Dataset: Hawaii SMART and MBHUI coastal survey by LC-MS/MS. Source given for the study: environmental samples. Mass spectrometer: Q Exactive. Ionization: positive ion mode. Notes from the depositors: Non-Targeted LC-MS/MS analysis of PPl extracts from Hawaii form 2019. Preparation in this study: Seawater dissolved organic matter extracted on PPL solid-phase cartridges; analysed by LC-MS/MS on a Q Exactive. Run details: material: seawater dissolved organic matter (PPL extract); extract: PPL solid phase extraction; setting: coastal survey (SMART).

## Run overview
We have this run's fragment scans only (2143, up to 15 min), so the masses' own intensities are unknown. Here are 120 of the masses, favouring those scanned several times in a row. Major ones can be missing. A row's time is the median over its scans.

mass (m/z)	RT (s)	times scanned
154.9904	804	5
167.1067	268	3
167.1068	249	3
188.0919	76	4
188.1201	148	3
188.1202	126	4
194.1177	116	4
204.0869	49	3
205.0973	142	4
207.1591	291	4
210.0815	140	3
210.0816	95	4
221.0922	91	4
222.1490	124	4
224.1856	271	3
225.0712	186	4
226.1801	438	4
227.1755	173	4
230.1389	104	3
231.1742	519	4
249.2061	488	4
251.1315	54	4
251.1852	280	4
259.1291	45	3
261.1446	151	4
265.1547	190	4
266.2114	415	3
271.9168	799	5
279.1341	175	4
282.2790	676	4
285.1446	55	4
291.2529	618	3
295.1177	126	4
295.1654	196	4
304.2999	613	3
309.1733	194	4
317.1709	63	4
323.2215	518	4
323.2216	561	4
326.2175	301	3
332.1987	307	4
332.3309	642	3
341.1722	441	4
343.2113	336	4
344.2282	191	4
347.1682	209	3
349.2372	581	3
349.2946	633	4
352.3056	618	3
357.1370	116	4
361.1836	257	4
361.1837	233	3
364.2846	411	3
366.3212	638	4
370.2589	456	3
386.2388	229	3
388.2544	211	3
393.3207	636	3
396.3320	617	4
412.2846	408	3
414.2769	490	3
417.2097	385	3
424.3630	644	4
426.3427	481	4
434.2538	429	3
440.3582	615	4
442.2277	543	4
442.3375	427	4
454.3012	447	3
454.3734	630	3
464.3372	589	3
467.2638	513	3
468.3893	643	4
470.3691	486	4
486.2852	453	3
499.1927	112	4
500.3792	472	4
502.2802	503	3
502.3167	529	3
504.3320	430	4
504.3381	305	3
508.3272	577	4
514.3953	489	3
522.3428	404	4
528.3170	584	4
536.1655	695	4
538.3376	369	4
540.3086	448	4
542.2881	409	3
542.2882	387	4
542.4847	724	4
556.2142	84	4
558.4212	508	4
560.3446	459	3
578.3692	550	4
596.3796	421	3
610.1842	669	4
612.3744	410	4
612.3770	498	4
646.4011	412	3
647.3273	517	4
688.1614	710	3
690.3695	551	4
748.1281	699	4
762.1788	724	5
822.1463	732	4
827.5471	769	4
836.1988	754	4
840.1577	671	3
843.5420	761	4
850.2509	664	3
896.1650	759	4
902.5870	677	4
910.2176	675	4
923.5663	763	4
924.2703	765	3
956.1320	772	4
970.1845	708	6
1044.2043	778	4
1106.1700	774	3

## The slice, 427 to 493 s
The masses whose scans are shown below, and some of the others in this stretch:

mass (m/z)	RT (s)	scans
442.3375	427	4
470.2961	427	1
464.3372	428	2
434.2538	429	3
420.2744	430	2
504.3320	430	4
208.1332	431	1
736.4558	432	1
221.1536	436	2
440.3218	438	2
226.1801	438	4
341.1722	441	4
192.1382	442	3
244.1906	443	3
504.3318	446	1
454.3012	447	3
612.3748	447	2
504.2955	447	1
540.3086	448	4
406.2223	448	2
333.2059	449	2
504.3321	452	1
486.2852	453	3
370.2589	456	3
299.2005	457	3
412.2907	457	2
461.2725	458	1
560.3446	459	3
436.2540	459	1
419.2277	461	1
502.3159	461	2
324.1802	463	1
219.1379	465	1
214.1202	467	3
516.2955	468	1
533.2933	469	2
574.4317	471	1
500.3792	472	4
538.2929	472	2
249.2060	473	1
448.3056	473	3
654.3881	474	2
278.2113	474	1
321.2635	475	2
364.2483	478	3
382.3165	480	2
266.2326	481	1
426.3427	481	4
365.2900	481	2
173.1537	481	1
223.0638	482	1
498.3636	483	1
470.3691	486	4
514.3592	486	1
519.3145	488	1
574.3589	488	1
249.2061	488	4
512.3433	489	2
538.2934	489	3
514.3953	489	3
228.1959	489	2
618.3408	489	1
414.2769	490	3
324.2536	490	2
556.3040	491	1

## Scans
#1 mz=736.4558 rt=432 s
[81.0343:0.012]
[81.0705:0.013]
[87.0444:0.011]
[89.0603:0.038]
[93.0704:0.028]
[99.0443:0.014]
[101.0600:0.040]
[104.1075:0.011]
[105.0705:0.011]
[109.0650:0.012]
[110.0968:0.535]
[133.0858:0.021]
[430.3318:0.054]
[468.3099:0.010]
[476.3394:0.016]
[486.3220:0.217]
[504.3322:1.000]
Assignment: Small ions: 110.0968 C7H12N+. Formula candidates: C40H67NO9P+, score 0.28. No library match.

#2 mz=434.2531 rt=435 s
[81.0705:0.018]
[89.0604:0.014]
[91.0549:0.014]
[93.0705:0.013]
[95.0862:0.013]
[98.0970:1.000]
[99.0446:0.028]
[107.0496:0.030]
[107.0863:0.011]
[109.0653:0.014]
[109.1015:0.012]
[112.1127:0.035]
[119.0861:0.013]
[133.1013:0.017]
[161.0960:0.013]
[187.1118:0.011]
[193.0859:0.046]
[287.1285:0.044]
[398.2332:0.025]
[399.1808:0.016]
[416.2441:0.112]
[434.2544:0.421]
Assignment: Losses from the precursor: H2O to 416.2441. Best ion formula, uncertain: C24H36NO6+. This scan alone may not settle the call.

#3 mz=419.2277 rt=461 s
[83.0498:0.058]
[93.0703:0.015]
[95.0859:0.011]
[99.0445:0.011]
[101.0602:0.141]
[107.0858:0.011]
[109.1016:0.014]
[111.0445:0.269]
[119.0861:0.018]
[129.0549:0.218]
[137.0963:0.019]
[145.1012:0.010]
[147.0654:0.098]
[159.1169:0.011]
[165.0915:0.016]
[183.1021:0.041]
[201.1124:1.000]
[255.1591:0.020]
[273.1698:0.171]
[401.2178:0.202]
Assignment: Losses from the precursor: H2O to 401.2178, C6H10O4 to 273.1698. Likely (AA-BD)2 linear, O=C(O)CCCCC(=O)OCCCCOC(=O)CCCCC(=O)OCCCCO or a close isomer (C20H34O9, [M+H]+).
Possible structures for C20H34O9 [M+H]+ (probability):
  0.18 (AA-BD)2 linear, O=C(O)CCCCC(=O)OCCCCOC(=O)CCCCC(=O)OCCCCO
  0.82 other

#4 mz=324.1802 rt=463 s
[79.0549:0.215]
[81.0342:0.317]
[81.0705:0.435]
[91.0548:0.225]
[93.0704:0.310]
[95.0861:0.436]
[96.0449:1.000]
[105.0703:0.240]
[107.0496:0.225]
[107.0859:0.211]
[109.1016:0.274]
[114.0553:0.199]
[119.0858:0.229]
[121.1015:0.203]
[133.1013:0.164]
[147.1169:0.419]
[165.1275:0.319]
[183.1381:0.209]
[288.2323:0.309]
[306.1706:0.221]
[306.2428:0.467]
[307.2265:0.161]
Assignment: Losses from the precursor: H2O to 306.1706, C8H13NO5 to 121.1015. Best ion formula, uncertain: C17H26NO5+.
Possible structures for C17H25NO5 [M+H]+ (probability):
  0.07 CCCCCC=CC=CC=CC(=O)C1(O)C(=O)NC(CO)C1O
  0.04 5-hydroxy-9-methylstreptimidone, CC=CC(C)=CC(C)(O)C(=O)CC(O)CC1CC(=O)N=C(O)C1
  0.89 other

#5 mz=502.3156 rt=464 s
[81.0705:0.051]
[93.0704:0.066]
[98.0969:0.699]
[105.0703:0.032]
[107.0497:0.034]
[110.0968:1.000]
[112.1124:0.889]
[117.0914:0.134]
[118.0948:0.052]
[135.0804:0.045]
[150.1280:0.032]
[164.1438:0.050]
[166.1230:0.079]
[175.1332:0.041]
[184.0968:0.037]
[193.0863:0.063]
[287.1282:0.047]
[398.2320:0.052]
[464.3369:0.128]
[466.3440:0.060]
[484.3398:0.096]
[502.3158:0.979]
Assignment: Small ions: 166.1230 C10H16NO+, 117.0914 C6H13O2+, 112.1124 C7H14N+, 110.0968 C7H12N+, 98.0969 C6H12N+. Formula candidates: C29H44NO6+, score 0.35. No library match.

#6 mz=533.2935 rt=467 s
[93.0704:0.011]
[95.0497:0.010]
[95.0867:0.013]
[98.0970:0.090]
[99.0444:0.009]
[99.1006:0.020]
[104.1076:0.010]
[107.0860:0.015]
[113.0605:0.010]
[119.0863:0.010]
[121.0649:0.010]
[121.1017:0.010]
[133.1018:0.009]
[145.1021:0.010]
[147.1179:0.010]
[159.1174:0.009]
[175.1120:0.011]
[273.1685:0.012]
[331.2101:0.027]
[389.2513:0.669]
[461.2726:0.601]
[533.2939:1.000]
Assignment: Likely formula C24H46O11 ([M+Na]+, ion C24H46NaO11+).

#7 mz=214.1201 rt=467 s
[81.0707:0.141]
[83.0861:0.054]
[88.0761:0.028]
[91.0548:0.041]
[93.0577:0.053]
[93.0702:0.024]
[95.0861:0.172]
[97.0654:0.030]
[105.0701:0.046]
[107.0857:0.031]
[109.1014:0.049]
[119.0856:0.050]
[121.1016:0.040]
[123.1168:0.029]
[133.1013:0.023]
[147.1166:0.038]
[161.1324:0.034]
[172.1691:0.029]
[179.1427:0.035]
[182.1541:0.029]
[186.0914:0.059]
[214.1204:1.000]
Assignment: Best ion formula, uncertain: C12H17NNaO+. Another ion of the same compound would help confirm this.

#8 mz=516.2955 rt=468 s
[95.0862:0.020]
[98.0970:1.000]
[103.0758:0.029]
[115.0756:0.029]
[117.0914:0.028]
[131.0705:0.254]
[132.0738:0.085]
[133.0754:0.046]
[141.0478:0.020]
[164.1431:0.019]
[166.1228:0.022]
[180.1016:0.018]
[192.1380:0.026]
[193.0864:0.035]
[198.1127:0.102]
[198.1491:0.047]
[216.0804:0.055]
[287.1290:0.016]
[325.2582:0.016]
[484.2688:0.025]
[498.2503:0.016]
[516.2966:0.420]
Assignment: Small ions: 131.0705 C6H11O3+, 98.0970 C6H12N+. No formula scored well. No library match.

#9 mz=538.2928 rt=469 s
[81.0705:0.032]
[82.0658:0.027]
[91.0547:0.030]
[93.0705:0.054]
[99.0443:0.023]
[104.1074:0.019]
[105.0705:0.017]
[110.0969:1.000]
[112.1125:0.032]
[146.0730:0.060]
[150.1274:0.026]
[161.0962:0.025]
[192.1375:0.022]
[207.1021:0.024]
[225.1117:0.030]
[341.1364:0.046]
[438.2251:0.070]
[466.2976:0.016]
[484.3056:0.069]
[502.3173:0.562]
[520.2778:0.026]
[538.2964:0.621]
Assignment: Losses from the precursor: HCl to 502.3173. Small ions: 110.0969 C7H12N+, 93.0705 C7H9+. No formula scored well. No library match.

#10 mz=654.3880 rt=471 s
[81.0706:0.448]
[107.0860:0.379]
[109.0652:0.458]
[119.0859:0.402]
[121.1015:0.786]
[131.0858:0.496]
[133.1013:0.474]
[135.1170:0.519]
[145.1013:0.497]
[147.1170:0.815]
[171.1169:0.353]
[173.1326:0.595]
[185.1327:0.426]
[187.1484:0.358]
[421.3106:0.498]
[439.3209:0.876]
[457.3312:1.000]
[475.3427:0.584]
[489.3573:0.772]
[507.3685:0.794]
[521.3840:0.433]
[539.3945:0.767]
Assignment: Small ions: 173.1326 C13H17+, 147.1170 C11H15+, 145.1013 C11H13+, 135.1170 C10H15+, 121.1015 C9H13+. Formula candidates: C33H57N3O8P+, score 0.12. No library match.

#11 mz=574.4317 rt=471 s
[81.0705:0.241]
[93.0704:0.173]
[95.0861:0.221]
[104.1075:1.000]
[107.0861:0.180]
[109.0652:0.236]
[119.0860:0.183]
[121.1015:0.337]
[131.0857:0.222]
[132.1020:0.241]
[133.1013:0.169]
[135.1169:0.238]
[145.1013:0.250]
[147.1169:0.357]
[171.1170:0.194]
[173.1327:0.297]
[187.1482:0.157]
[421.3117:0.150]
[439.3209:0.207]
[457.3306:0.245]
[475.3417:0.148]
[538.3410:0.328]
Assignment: Small ions: 173.1327 C13H17+, 147.1169 C11H15+, 145.1013 C11H13+, 121.1015 C9H13+, 104.1075 C5H14NO+. Often a marker: 104.1075 (choline); isomers are possible. No formula scored well. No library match.

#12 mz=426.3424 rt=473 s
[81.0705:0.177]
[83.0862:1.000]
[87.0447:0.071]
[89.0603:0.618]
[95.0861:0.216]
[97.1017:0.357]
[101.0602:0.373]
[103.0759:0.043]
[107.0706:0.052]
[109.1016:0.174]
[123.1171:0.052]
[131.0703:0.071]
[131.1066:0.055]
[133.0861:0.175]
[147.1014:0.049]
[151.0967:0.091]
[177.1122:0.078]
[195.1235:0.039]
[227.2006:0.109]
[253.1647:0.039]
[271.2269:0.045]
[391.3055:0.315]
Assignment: Losses from the precursor: H2O + NH3 to 391.3055. Likely formula C21H44O7 ([M+NH4]+, ion C21H48NO7+).

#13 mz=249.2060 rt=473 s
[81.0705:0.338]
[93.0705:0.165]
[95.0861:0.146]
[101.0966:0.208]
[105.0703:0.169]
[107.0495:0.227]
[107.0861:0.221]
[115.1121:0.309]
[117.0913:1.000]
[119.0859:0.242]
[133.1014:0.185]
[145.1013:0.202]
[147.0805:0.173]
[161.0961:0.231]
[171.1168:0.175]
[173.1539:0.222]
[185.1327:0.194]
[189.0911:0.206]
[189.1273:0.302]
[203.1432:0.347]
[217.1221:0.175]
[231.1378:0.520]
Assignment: Likely formula C13H28O4 ([M+H]+, ion C13H29O4+).

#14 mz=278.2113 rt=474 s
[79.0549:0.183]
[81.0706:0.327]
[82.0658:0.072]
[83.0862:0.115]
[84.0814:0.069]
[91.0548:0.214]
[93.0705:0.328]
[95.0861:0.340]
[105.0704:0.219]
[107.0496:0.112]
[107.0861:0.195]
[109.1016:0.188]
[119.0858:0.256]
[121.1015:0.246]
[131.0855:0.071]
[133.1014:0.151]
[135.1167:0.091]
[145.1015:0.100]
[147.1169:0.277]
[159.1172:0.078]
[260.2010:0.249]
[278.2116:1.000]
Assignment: Composition C17H28NO2+; not identified further.

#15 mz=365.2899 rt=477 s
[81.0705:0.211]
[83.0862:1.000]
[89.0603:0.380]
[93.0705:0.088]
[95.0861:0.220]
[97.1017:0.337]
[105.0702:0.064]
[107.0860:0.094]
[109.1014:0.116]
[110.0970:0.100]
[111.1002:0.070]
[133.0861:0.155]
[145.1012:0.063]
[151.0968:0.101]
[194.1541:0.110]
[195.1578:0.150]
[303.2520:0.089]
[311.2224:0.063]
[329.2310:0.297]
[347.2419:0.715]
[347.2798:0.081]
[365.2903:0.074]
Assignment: Likely formula C19H40O6 ([M+H]+, ion C19H41O6+).

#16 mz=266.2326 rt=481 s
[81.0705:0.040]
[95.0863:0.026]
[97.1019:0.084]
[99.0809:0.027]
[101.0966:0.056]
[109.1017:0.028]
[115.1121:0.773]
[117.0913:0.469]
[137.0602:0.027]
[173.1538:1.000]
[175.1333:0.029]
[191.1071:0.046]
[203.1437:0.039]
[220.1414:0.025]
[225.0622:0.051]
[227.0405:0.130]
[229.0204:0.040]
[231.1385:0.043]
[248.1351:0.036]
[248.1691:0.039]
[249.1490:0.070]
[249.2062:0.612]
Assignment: Losses from the precursor: NH3 to 249.2062. [M+NH4]+ of C13H28O4; a weak lead is Tri(propylene glycol) butyl ether, CCCCOCC(C)OCC(C)OCC(C)O or something close to it.
Possible structures for C13H28O4 [M+NH4]+ (probability):
  0.07 Tri(propylene glycol) butyl ether, CCCCOCC(C)OCC(C)OCC(C)O
  0.05 3-[3-(3-butoxypropoxy)propoxy]propan-1-ol, CCCCOCCCOCCCOCCCO
  0.88 other

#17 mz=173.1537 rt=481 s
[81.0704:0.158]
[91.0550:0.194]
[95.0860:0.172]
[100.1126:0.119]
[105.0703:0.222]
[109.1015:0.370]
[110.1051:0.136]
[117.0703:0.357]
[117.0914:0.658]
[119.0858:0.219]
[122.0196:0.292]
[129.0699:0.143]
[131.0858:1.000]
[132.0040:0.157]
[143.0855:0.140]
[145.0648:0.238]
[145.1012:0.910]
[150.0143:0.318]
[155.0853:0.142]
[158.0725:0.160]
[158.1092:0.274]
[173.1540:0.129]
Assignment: Losses from the precursor: C4H8 to 117.0914. Likely formula C10H20O2 ([M+H]+, ion C10H21O2+).

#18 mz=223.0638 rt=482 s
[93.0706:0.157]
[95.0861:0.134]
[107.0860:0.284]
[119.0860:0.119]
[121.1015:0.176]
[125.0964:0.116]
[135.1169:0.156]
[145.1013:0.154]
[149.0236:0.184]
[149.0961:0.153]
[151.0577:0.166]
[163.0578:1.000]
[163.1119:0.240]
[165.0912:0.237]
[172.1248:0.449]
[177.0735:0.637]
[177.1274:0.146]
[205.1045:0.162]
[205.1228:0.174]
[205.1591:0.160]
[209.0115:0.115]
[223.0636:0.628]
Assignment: Small ions: 125.0964 C8H13O+, 119.0860 C9H11+, 107.0860 C8H11+, 95.0861 C7H11+, 93.0706 C7H9+. No formula scored well. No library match.

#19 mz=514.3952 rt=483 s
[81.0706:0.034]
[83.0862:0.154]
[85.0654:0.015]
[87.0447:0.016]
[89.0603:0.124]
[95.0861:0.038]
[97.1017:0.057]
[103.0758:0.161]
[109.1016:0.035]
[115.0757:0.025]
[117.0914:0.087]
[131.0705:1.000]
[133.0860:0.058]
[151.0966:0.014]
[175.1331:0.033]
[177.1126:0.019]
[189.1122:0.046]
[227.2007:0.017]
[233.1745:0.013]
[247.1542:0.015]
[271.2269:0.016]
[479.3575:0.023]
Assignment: Likely formula C25H52O9 ([M+NH4]+, ion C25H56NO9+).

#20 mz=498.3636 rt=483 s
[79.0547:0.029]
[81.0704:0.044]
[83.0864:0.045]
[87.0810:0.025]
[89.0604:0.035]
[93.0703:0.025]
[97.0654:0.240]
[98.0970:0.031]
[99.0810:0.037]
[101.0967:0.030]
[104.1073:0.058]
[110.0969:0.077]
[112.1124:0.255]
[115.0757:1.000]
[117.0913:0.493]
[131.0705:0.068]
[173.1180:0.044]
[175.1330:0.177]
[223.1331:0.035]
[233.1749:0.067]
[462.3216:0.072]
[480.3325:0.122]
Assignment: Best ion formula, uncertain: C24H52NO9+. This scan alone may not settle the call.

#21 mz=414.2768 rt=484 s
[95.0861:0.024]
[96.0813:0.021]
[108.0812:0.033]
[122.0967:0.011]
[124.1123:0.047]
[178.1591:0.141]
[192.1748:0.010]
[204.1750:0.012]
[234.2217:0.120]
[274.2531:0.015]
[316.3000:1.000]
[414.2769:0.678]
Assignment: Losses from the precursor: H3PO4 to 316.3000. Best ion formula, uncertain: C22H41NO4P+.

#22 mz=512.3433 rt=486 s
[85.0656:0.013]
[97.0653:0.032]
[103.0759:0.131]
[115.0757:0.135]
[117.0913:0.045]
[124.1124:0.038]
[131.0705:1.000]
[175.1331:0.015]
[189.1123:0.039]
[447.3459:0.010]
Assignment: Best ion formula, uncertain: C24H50NO10+.

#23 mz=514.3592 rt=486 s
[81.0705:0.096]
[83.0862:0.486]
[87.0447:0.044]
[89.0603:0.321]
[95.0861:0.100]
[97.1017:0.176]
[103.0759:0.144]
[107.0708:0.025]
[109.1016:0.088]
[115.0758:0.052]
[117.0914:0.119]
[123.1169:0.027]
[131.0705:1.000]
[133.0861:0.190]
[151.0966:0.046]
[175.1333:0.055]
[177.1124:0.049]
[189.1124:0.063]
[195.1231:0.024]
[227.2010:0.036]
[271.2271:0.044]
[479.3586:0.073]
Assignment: Likely formula C24H48O10 ([M+NH4]+, ion C24H52NO10+). This scan alone may not settle the call.

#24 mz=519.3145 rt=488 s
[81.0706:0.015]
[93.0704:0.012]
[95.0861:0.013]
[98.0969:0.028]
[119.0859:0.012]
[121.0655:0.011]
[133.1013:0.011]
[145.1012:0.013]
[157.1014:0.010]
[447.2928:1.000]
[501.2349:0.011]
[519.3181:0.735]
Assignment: Appears at about the same time as scan 23, and together they fit one molecule, C24H48O10, as [M+NH4]+ there and [M+Na]+ here. That would make the ion C24H48NaO10+.

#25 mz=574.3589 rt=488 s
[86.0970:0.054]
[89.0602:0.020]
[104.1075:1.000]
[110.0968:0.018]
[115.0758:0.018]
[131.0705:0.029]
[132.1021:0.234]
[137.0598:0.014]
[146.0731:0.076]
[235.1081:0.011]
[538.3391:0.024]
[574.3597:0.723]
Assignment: Small ions: 132.1021 C6H14NO2+, 104.1075 C5H14NO+, 86.0970 C5H12N+. Often a marker: 104.1075 (choline); isomers are possible. Formula candidates: C29H52NO10+, score 0.87. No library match.

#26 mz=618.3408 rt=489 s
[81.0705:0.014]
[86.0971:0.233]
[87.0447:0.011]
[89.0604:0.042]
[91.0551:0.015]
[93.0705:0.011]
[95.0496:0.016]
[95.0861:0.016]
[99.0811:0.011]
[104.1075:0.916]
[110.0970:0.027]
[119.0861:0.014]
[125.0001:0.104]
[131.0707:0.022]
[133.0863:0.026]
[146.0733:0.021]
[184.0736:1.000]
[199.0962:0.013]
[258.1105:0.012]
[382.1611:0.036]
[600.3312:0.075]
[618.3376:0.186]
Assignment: Likely formula C30H52NO10P ([M+H]+, ion C30H53NO10P+).

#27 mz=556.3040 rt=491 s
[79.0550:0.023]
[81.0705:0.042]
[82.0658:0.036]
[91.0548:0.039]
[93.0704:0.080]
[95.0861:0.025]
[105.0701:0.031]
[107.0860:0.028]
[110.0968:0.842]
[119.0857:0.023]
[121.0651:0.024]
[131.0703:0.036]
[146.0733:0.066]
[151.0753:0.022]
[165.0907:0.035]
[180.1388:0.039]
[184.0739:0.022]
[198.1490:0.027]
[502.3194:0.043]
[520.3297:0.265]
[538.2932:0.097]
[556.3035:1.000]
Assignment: Small ions: 110.0968 C7H12N+, 93.0704 C7H9+, 81.0705 C6H9+. Formula candidates: C29H47ClNO7+, score 0.11. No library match.

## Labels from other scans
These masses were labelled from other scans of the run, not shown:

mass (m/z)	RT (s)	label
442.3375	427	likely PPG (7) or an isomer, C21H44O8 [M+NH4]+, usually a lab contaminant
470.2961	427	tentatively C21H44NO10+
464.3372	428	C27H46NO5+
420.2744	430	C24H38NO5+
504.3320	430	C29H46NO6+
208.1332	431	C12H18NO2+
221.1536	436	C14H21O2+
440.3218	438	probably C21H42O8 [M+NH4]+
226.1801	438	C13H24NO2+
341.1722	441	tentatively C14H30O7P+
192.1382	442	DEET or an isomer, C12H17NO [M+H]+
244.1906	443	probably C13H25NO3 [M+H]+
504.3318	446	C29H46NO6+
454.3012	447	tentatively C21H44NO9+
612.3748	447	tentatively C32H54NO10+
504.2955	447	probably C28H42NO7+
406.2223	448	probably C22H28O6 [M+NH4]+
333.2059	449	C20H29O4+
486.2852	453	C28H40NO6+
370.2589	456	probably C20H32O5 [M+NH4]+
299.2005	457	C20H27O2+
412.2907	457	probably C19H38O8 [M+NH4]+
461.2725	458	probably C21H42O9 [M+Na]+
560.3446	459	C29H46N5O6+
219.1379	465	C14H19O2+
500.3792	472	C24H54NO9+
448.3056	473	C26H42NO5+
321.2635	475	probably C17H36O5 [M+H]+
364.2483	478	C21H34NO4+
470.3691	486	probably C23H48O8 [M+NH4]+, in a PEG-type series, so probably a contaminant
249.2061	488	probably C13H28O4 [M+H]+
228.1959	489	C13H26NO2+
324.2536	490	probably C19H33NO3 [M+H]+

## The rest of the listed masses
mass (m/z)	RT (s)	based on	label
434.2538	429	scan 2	tentatively C24H36NO6+
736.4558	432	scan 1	unknown
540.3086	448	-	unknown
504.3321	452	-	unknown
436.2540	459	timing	probably [M+NH4]+ of the molecule that gives 419.2277 (likely (AA-BD)2 linear or an isomer), usually a lab contaminant
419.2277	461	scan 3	likely (AA-BD)2 linear or an isomer, C20H34O9 [M+H]+, usually a lab contaminant
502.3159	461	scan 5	unknown
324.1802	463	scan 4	tentatively C17H26NO5+
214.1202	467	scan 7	tentatively C12H17NNaO+
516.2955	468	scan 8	unknown
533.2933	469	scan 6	probably C24H46O11 [M+Na]+
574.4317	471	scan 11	unknown
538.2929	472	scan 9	unknown
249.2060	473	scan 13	probably C13H28O4 [M+H]+
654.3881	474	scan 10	unknown
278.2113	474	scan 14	C17H28NO2+
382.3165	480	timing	probably [M+NH4]+ of the molecule that gives 365.2900 (C19H40O6)
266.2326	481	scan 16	tentatively Tri(propylene glycol) butyl ether or an isomer, C13H28O4 [M+NH4]+, usually a lab contaminant
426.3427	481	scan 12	probably C21H44O7 [M+NH4]+, in a PEG-type series, so probably a contaminant
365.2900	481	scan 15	probably C19H40O6 [M+H]+
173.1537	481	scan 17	probably C10H20O2 [M+H]+
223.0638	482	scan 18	unknown
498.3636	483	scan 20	tentatively C24H52NO9+
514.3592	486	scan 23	probably C24H48O10 [M+NH4]+
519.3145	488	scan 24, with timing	probably [M+Na]+ of the molecule that gives 514.3592 (C24H48O10)
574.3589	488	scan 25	unknown
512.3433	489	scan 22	tentatively C24H50NO10+
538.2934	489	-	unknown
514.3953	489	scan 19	probably C25H52O9 [M+NH4]+, in a PEG-type series, so probably a contaminant
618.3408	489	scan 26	probably C30H52NO10P [M+H]+
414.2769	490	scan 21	tentatively C22H41NO4P+
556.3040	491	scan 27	unknown

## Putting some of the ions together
- At 461 s, 2 masses probably come from one molecule, likely (AA-BD)2 linear or an isomer (C20H34O9), usually a lab contaminant: 419.2277 [M+H]+ and 436.2540 [M+NH4]+.
- At 481 s, 2 masses probably come from one molecule, C19H40O6: 365.2900 [M+H]+ and 382.3165 [M+NH4]+.
- At 486 s, 2 masses probably come from one molecule, C24H48O10: 514.3592 [M+NH4]+ and 519.3145 [M+Na]+.